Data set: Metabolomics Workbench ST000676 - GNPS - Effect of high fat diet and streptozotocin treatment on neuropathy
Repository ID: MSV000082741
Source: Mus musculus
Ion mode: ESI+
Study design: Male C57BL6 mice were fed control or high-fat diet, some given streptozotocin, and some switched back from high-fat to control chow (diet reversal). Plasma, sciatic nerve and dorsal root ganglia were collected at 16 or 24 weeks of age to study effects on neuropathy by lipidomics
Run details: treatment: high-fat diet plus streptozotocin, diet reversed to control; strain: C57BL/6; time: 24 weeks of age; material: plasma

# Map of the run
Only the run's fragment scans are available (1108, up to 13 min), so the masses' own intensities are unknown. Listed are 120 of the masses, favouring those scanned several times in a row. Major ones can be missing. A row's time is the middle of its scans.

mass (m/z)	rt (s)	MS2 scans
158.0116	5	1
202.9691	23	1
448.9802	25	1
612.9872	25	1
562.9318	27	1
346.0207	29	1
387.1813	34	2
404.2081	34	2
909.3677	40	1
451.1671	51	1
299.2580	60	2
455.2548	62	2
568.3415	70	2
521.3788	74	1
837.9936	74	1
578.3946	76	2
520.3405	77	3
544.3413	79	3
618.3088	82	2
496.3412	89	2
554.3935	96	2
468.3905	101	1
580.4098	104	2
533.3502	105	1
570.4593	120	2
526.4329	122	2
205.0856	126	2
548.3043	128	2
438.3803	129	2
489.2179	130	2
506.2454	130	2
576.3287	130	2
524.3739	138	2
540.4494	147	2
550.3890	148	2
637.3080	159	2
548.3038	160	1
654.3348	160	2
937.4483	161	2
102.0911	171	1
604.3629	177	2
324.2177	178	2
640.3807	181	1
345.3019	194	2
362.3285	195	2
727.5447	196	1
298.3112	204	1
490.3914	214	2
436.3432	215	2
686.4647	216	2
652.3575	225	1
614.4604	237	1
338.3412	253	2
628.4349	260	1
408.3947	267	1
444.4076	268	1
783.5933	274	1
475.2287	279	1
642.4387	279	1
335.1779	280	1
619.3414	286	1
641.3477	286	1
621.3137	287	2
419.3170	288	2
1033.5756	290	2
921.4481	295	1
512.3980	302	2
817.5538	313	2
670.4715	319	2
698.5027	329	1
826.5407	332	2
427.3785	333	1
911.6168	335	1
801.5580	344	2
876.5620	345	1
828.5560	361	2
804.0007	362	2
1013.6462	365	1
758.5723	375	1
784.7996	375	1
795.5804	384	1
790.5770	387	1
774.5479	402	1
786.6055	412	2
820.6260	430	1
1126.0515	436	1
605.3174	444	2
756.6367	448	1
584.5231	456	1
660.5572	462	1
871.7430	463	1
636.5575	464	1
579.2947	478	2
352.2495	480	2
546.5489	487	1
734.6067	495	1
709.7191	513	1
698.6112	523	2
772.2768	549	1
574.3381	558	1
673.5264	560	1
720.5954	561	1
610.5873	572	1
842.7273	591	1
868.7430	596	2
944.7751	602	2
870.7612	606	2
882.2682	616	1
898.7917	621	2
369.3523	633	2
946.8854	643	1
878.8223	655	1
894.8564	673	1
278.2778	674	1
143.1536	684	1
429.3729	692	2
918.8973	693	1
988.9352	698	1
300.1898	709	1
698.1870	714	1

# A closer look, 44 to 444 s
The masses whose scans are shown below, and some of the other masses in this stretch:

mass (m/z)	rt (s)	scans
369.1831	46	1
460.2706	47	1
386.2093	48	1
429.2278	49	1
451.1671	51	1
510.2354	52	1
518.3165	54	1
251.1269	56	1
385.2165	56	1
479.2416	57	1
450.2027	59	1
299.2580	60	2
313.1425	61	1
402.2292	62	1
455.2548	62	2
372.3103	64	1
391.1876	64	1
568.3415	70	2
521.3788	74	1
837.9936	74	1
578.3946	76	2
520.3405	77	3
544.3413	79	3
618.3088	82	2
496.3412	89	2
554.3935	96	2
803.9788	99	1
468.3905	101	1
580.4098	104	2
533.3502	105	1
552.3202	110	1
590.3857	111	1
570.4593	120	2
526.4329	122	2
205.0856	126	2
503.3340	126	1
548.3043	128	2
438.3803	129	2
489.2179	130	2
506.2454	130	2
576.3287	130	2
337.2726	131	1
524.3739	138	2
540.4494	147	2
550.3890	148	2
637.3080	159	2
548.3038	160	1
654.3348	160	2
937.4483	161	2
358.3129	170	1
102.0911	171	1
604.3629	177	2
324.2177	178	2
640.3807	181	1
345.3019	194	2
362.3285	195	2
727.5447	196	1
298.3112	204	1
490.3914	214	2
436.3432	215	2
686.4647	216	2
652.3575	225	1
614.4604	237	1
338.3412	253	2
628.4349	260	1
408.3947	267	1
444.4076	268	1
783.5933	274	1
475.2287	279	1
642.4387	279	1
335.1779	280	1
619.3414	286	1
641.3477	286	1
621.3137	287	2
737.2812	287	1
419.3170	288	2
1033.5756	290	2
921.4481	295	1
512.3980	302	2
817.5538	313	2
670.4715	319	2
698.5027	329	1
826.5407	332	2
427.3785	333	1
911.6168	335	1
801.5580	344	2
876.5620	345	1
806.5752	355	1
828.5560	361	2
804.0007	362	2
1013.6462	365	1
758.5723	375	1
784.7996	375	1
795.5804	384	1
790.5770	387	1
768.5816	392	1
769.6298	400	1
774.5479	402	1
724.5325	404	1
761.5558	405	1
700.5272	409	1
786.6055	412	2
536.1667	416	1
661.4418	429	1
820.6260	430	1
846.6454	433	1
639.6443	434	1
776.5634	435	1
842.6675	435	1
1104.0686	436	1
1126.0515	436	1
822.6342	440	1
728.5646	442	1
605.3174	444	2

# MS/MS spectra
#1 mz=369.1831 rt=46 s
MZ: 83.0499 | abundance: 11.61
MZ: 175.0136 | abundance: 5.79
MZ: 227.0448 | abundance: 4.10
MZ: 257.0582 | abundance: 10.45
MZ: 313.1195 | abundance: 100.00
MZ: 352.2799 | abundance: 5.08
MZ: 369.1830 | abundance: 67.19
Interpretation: Best ion formula, uncertain: C21H25N2O4+. Confidence 0.73.
Peak assignments:
  369.1830: C21H25N2O4+ precursor
  313.1195: C17H17N2O4+
  227.0448: C12H7N2O3+
  83.0499: C5H7O+

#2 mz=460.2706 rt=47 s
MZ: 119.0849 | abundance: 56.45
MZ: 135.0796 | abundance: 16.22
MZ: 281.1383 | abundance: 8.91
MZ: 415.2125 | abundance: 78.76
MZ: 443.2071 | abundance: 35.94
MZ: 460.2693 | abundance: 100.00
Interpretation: Best ion formula, uncertain: C26H38NO6+. Confidence 0.59.
Peak assignments:
  460.2693: C26H38NO6+ precursor
  415.2125: C24H31O6+
  281.1383: C15H21O5+
  135.0796: C9H11O+
  119.0849: C9H11+

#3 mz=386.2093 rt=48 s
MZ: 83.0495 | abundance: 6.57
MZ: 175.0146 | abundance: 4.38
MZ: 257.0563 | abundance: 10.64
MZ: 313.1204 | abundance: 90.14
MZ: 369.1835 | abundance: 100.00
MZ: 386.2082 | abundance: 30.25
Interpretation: Best ion formula, uncertain: C19H33NO5P+. Confidence 0.57.
Peak assignments:
  386.2082: C19H33NO5P+ precursor
  369.1835: C19H30O5P+
  313.1204: C15H22O5P+
  257.0563: C11H14O5P+
  175.0146: C6H8O4P+
  83.0495: C5H7O+

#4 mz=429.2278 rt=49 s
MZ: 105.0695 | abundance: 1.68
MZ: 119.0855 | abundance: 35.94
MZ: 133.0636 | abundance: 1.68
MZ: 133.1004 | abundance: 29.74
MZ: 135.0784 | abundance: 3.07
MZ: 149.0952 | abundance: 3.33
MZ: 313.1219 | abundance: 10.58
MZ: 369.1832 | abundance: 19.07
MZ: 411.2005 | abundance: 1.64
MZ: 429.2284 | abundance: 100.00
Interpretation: C25H33O6+; most likely C25H32O6 as [M+H]+. No structure assigned. Confidence 0.72.
Peak assignments:
  429.2284: C25H33O6+ precursor
  313.1219: C22H17O2+
  149.0952: C10H13O+
  133.1004: C10H13+
  133.0636: C9H9O+
  119.0855: C9H11+
  105.0695: C8H9+
Candidates for C25H32O6 [M+H]+, with the chance of each:
  12% Cc1ccc(C2OC3COC(c4ccc(C(C)C)cc4)OC3C(C(O)CO)O2)cc1C
  6% Cc1ccc(C2OCC3OC(c4ccc(C(C)C)cc4)OC(C(O)CO)C3O2)cc1C
  82% something else

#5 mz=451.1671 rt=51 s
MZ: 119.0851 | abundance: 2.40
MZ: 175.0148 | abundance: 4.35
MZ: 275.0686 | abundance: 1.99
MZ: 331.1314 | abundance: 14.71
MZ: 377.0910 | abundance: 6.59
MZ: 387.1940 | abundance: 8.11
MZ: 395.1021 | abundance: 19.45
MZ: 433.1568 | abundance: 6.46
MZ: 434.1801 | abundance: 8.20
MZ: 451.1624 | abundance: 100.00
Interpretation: Mass differences fit C4H8 to 395.1021. By mass alone: 119.0851 C9H11+. No confident formula. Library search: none.

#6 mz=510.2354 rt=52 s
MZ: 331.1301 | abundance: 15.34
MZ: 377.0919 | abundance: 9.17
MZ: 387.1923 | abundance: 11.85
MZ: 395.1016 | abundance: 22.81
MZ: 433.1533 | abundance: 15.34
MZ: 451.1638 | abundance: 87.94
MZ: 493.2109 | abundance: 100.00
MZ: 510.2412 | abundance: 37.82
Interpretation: Best ion formula, uncertain: C22H42NO8P2+. A better scan would help confirm this. Confidence 0.69.
Peak assignments:
  510.2412: C22H42NO8P2+ precursor
  493.2109: C22H39O8P2+
  451.1638: C19H33O8P2+
  433.1533: C19H31O7P2+
  395.1016: C15H25O8P2+

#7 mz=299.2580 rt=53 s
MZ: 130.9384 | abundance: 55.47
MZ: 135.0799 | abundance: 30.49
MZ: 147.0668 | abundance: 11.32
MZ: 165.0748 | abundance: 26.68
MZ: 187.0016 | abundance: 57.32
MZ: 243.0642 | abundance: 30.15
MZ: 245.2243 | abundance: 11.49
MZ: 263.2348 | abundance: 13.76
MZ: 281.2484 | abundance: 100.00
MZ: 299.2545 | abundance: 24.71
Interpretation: C18H35O3+; most likely C18H34O3 as [M+H]+. No structure assigned.

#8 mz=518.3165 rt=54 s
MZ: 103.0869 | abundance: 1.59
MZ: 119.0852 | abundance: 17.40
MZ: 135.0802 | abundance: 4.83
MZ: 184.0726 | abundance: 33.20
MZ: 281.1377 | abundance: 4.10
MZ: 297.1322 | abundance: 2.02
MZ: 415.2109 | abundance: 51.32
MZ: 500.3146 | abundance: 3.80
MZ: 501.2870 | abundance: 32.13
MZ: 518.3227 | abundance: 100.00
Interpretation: Mass differences fit NH3 to 501.2870. By mass alone: 119.0852 C9H11+. Tentative formulas, best first: C29H44NO7+ 0.42. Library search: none.

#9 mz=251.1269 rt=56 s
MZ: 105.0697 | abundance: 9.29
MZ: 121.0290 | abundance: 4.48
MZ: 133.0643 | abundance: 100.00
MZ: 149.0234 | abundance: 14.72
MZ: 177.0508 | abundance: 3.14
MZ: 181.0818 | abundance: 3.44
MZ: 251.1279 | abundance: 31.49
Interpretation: C14H19O4+; most likely C14H18O4 as [M+H]+. No structure assigned. Confidence 0.81. Likely class: Benzene and substituted derivatives.
Peak assignments:
  251.1279: C14H19O4+ precursor
  149.0234: C8H5O3+
  133.0643: C9H9O+
  121.0290: C7H5O2+
  105.0697: C8H9+

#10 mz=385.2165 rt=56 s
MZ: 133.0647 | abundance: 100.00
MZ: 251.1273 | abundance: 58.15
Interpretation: Best ion formula, uncertain: C22H29N2O4+. A better scan would help confirm this. Confidence 0.86.
Peak assignments:
  251.1273: C14H19O4+
  133.0647: C9H9O+

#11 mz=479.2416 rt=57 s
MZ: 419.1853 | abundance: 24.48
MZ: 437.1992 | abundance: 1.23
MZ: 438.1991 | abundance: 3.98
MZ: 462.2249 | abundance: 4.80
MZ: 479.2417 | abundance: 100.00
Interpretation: Best ion formula, uncertain: C27H36NaO6+. A better scan would help confirm this. Confidence 0.75.
Peak assignments:
  479.2417: C27H36NaO6+ precursor
  419.1853: C24H28NaO5+

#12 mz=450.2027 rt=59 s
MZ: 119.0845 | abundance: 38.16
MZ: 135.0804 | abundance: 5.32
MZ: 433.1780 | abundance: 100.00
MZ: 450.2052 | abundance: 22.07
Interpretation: Tentative formulas, best first: C25H28N3O5+ 0.45. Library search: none.

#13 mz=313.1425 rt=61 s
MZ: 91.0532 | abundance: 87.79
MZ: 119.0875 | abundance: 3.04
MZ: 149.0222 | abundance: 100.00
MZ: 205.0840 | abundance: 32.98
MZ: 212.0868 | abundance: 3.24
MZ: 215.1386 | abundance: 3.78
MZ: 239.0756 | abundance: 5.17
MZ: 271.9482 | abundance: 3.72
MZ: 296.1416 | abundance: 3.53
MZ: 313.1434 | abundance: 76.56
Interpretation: [M+H]+ of C19H20O4; probably Benzyl butyl phthalate, CCCCOC(=O)c1ccccc1C(=O)OCc1ccccc1 or a near isomer. Confidence 0.70.
Peak assignments:
  313.1434: C19H21O4+ precursor
  205.0840: C12H13O3+
  149.0222: C8H5O3+
  91.0532: C7H7+

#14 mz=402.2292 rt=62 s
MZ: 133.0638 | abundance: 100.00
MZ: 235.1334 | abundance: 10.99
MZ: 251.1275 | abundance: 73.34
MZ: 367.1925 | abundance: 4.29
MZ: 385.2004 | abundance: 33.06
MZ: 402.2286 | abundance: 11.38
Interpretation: Best ion formula, uncertain: C23H32NO5+. Confidence 0.67.
Peak assignments:
  402.2286: C23H32NO5+ precursor
  385.2004: C23H29O5+
  367.1925: C23H27O4+
  251.1275: C14H19O4+
  235.1334: C14H19O3+
  133.0638: C9H9O+

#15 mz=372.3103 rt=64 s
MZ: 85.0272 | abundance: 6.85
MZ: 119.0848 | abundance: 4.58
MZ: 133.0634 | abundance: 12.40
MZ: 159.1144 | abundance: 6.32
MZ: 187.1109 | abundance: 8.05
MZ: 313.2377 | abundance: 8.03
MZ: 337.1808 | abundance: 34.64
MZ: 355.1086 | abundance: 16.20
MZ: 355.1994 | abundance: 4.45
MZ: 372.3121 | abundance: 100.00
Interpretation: Ion formula C21H42NO4+; adduct and structure open.

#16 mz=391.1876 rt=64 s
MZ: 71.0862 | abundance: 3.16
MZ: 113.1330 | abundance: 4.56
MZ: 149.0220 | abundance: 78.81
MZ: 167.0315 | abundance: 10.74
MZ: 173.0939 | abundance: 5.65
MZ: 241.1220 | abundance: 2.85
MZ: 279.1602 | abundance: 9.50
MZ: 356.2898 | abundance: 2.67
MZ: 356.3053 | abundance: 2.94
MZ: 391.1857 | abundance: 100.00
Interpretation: By mass alone: 113.1330 C8H17+. Tentative formulas, best first: C20H27N2O6+ 0.19. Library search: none.

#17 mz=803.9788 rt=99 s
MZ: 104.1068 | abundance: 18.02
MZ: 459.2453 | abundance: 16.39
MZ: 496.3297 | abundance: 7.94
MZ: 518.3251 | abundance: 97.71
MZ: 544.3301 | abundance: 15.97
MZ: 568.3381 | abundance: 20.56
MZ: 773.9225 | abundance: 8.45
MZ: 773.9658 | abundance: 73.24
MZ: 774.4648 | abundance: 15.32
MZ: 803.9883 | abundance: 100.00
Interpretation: Mass differences fit CH2O to 773.9658. By mass alone: 104.1068 C5H14NO+. No confident formula. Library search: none.

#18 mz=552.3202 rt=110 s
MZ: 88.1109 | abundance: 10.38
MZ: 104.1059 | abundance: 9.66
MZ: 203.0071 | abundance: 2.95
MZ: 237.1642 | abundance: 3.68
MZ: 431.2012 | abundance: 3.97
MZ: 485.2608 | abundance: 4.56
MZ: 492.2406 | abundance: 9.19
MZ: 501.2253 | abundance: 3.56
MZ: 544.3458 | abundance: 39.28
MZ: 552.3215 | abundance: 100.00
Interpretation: By mass alone: 104.1059 C5H14NO+, 88.1109 C5H14N+. No confident formula. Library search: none.

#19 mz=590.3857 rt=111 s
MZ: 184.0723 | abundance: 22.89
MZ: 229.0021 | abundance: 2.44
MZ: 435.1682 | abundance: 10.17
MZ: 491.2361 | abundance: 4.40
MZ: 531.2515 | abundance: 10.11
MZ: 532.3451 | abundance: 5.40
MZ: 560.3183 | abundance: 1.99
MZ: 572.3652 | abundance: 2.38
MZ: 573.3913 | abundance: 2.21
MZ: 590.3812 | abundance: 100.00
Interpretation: Likely the lipid PC 22:2 (C30H56NO8P, [M+H]+).

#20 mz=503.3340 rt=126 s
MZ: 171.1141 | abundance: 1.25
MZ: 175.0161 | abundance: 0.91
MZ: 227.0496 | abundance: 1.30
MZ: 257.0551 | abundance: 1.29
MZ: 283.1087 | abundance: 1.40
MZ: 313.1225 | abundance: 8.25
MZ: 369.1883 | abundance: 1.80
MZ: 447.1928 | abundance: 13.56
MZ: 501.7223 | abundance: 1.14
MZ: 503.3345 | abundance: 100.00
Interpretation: Best ion formula, uncertain: C25H52KO7+. This ion alone may not settle the call.

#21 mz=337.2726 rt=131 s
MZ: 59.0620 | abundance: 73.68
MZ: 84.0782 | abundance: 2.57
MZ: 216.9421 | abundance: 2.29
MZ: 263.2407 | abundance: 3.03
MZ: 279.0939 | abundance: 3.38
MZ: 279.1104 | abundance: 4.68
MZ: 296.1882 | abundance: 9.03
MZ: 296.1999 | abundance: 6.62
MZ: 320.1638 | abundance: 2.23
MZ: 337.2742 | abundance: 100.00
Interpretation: Best ion formula, uncertain: C21H37O3+.

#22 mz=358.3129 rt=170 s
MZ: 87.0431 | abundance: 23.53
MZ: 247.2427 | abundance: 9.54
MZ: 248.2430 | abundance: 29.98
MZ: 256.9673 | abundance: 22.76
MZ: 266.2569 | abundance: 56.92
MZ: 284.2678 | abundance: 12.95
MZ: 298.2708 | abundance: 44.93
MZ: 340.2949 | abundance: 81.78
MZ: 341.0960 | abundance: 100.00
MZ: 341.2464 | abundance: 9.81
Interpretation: By mass alone: 87.0431 C4H7O2+. No confident formula. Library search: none.

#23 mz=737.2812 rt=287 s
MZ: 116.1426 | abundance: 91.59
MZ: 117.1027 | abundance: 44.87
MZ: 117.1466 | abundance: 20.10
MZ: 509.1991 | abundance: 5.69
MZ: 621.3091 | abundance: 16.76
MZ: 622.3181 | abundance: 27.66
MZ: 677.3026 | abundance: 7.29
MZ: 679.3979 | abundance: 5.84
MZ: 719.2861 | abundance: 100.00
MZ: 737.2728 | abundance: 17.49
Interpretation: By mass alone: 117.1027 C5H13N2O+, 116.1426 C7H18N+. No confident formula. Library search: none.

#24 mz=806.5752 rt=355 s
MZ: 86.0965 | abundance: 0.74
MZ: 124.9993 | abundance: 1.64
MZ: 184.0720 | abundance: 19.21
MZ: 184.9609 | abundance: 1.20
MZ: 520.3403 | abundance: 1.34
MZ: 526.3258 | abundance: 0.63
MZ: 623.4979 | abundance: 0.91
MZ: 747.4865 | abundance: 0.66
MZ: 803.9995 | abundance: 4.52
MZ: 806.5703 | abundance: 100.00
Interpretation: C46H81NO8P+; most likely C46H80NO8P as [M+H]+. No structure assigned. Confidence 0.95.
Peak assignments:
  806.5703: C46H81NO8P+ precursor
  520.3403: C26H51NO7P+
  184.0720: C5H15NO4P+
  124.9993: C2H6O4P+

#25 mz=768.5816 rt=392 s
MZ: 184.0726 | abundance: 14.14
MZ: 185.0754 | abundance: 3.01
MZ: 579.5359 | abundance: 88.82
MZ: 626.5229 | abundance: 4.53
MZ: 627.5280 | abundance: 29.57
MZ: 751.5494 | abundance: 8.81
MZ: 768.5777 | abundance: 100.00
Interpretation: Ion formula C40H83NO10P+; adduct and structure open. Confidence 0.99. Likely class: Glycerophospholipids.
Peak assignments:
  768.5777: C40H83NO10P+ precursor
  751.5494: C40H80O10P+
  626.5229: C37H73NO4P+
  579.5359: C37H71O4+
  184.0726: C5H15NO4P+

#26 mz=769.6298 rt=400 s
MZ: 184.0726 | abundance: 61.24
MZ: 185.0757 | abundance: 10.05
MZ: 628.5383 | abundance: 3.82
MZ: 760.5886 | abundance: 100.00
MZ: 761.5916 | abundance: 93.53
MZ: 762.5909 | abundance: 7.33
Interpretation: Level 4: C44H86N2O6P+.
Peak assignments:
  184.0726: C5H15NO4P+

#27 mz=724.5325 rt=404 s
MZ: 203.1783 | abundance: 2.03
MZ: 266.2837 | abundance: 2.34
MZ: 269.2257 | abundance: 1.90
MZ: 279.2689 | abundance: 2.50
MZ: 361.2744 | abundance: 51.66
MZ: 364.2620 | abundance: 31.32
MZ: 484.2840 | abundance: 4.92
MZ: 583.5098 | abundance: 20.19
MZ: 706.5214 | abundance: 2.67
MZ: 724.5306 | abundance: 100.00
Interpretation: Tentatively the lipid PE O-36:5 (C41H74NO7P, [M+H]+). Confidence 0.59.
Peak assignments:
  724.5306: C41H75NO7P+ precursor
  583.5098: C39H67O3+
  484.2840: C25H43NO6P+
  361.2744: C23H37O3+
  279.2689: C19H35O+
  266.2837: C18H36N+

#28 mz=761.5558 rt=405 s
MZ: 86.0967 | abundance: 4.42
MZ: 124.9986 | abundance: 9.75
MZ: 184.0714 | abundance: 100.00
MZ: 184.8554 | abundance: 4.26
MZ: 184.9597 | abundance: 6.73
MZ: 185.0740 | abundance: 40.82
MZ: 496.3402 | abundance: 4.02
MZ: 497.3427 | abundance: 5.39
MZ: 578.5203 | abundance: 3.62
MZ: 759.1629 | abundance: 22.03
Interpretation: Best ion formula, uncertain: C41H79NO9P+.

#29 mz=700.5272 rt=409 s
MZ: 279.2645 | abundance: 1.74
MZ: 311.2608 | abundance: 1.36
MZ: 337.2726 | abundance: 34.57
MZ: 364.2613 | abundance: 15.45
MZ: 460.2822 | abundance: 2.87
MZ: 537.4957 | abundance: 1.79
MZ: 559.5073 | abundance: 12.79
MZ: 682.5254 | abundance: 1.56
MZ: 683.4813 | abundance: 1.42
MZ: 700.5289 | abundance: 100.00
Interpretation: Tentatively the lipid PE O-34:3 (C39H74NO7P, [M+H]+). Confidence 0.56.
Peak assignments:
  700.5289: C39H75NO7P+ precursor
  559.5073: C37H67O3+
  460.2822: C23H43NO6P+
  337.2726: C21H37O3+

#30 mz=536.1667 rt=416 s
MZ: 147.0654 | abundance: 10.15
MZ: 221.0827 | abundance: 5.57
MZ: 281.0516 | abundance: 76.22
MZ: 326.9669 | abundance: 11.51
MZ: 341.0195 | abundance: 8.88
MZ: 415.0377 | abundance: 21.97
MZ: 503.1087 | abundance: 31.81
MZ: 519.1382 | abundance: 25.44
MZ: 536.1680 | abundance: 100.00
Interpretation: Likely siloxane background ion. Confidence 0.95.

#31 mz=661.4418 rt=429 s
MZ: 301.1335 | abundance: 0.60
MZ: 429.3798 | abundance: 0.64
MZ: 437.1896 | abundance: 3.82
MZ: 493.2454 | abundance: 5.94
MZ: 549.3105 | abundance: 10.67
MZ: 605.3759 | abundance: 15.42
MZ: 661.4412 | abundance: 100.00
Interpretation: Mass differences fit C4H8 to 605.3759. Tentative formulas, best first: C42H62O4P+ 0.32. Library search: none.

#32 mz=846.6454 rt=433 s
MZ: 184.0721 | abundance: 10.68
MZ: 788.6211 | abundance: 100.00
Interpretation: Best ion formula, uncertain: C50H89NO7P+. A better scan would help confirm this. Some main peaks are unassigned, so the spectrum may be mixed.

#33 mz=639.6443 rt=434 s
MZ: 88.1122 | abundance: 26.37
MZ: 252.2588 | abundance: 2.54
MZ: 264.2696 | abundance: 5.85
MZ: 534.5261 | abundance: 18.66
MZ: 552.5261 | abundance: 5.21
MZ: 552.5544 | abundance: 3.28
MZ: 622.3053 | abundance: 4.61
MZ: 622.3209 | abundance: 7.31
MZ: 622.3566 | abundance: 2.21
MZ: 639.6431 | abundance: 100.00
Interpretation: By mass alone: 88.1122 C5H14N+. Tentative formulas, best first: C40H83N2O3+ 0.08. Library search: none.

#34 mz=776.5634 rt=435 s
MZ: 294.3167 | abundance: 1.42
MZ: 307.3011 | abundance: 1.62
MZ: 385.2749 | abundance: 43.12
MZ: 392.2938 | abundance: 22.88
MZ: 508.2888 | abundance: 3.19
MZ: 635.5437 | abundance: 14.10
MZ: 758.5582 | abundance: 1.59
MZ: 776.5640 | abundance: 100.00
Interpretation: Tentatively the lipid PE O-40:7 (C45H78NO7P, [M+H]+). Confidence 0.51.

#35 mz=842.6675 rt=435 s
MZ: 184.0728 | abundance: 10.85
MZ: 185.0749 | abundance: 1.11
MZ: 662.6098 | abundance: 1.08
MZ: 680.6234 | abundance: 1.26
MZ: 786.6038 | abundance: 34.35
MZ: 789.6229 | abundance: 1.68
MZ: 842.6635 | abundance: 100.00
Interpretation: Likely the lipid PC 40:2 (C48H92NO8P, [M+H]+). Confidence 0.83.
Peak assignments:
  842.6635: C48H93NO8P+ precursor
  786.6038: C44H85NO8P+
  184.0728: C5H15NO4P+

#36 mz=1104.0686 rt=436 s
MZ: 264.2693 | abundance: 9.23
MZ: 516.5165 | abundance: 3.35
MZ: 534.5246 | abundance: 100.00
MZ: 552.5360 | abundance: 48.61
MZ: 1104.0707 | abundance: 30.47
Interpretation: Best ion formula, uncertain: C70H139N2O6+. Some main peaks are unassigned, so the spectrum may be mixed.

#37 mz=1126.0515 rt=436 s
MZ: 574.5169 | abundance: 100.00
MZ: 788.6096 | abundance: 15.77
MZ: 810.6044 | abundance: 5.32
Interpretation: Best ion formula, uncertain: C70H138N2NaO6+. This ion alone may not settle the call. Some main peaks are unassigned, so the spectrum may be mixed.

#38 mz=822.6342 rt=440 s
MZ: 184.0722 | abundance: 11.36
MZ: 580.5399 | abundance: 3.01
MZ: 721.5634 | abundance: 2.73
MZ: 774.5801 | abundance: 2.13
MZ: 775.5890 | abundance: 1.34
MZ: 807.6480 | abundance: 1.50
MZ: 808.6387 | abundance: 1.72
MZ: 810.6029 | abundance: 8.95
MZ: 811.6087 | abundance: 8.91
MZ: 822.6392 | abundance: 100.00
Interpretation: Best ion formula, uncertain: C48H89NO7P+. A better scan would help confirm this.

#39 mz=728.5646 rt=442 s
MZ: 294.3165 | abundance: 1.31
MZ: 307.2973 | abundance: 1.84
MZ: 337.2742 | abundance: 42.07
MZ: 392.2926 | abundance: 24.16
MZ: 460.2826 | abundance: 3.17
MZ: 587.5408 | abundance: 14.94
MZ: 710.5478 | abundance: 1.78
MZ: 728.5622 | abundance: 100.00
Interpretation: Tentatively the lipid PE O-36:3 (C41H78NO7P, [M+H]+). Confidence 0.52.
Peak assignments:
  728.5622: C41H79NO7P+ precursor
  710.5478: C41H77NO6P+
  587.5408: C39H71O3+
  460.2826: C23H43NO6P+
  337.2742: C21H37O3+
  307.2973: C21H39O+

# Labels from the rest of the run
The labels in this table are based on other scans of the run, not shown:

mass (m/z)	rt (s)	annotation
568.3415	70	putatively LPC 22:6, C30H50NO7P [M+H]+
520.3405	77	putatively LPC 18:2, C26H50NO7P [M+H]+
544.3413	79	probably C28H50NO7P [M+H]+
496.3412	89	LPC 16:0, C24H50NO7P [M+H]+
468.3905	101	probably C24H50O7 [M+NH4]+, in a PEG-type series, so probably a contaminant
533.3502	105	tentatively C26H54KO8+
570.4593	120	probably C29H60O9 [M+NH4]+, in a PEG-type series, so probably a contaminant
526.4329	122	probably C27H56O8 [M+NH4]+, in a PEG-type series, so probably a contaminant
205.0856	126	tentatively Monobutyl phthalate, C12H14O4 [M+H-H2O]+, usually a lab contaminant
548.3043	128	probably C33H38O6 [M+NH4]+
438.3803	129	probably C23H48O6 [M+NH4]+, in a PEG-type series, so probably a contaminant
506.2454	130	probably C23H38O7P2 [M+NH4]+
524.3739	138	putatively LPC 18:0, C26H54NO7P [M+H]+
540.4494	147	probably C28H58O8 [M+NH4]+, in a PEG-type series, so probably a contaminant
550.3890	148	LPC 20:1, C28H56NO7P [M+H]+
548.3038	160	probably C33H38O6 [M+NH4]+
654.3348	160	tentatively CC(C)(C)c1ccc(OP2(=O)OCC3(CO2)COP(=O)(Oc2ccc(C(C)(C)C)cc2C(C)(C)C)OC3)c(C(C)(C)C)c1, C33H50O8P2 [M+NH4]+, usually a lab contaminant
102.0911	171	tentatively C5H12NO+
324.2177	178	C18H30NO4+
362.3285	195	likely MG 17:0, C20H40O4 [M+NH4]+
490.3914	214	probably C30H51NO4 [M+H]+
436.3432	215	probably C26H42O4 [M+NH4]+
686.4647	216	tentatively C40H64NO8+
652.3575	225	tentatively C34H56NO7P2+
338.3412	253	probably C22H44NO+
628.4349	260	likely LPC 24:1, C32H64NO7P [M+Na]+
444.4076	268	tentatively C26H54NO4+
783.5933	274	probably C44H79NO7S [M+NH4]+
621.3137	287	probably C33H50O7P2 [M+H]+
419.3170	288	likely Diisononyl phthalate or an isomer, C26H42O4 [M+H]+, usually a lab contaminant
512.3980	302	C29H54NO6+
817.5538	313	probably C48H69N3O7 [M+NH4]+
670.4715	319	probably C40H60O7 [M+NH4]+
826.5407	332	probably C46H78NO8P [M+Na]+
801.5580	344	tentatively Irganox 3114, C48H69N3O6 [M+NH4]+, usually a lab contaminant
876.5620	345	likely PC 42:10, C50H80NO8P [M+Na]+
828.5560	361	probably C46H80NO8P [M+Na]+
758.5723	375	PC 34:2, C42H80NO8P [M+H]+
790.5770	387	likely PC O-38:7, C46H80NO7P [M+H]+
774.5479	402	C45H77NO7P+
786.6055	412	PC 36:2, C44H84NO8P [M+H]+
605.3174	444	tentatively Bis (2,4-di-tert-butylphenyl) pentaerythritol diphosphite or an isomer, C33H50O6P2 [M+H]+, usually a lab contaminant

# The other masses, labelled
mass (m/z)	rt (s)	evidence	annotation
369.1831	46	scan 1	tentatively C21H25N2O4+
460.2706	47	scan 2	tentatively C26H38NO6+
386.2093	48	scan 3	tentatively C19H33NO5P+
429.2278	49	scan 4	probably C25H32O6 [M+H]+
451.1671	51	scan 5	unknown
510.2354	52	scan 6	tentatively C22H42NO8P2+
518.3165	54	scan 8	unknown
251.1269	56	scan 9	probably C14H18O4 [M+H]+
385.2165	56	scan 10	tentatively C22H29N2O4+
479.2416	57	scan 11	tentatively C27H36NaO6+
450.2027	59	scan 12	unknown
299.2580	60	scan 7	probably C18H34O3 [M+H]+
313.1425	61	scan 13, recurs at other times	likely Benzyl butyl phthalate or an isomer, C19H20O4 [M+H]+, usually a lab contaminant (perhaps background, or a peak's tail)
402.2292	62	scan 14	tentatively C23H32NO5+
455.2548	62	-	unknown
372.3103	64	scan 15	probably C21H42NO4+
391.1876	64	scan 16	unknown
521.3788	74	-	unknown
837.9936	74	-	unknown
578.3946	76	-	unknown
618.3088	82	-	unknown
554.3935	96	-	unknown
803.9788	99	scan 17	unknown
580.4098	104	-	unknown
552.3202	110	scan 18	unknown
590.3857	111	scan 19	likely PC 22:2, C30H56NO8P [M+H]+
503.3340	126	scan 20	tentatively C25H52KO7+
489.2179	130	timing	probably [M+H]+ of the molecule that gives 506.2454 (C23H38O7P2)
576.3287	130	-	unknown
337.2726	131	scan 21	tentatively C21H37O3+
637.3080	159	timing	probably [M+H]+ of the molecule that gives 654.3348 (C33H50O8P2), usually a lab contaminant
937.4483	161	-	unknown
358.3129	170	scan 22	unknown
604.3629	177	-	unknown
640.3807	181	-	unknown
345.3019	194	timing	probably [M+H]+ of the molecule that gives 362.3285 (likely MG 17:0)
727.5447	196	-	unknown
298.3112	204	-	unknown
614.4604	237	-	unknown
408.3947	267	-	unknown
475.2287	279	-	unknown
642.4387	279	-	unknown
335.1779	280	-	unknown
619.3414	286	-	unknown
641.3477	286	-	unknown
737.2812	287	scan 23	unknown
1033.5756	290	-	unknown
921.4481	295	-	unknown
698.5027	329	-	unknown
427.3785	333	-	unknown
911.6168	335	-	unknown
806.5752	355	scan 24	probably C46H80NO8P [M+H]+
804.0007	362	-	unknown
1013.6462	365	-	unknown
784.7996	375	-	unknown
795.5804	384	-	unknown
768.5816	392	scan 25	C40H83NO10P+
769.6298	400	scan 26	C44H86N2O6P+
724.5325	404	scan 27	tentatively PE O-36:5, C41H74NO7P [M+H]+
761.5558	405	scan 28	perhaps an isotope peak of C41H79NO9P+
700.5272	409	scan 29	tentatively PE O-34:3, C39H74NO7P [M+H]+
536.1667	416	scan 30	probably a siloxane background ion
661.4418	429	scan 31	unknown
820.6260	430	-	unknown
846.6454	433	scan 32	tentatively C50H89NO7P+ (the spectrum may be mixed)
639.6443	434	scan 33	unknown
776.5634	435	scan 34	tentatively PE O-40:7, C45H78NO7P [M+H]+
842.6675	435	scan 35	likely PC 40:2, C48H92NO8P [M+H]+
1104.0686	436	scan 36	tentatively C70H139N2O6+ (the spectrum may be mixed)
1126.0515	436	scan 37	tentatively C70H138N2NaO6+ (the spectrum may be mixed)
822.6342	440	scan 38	tentatively C48H89NO7P+
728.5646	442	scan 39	tentatively PE O-36:3, C41H78NO7P [M+H]+

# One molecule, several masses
- At 130 s, 2 masses probably come from one molecule, C23H38O7P2: 506.2454 [M+NH4]+ and 489.2179 [M+H]+.
- At 160 s, 2 masses probably come from one molecule, tentatively CC(C)(C)c1ccc(OP2(=O)OCC3(CO2)COP(=O)(Oc2ccc(C(C)(C)C)cc2C(C)(C)C)OC3)c(C(C)(C)C)c1 (C33H50O8P2), usually a lab contaminant: 654.3348 [M+NH4]+ and 637.3080 [M+H]+.
- At 195 s, 2 masses probably come from one molecule, likely MG 17:0 (C20H40O4): 362.3285 [M+NH4]+ and 345.3019 [M+H]+.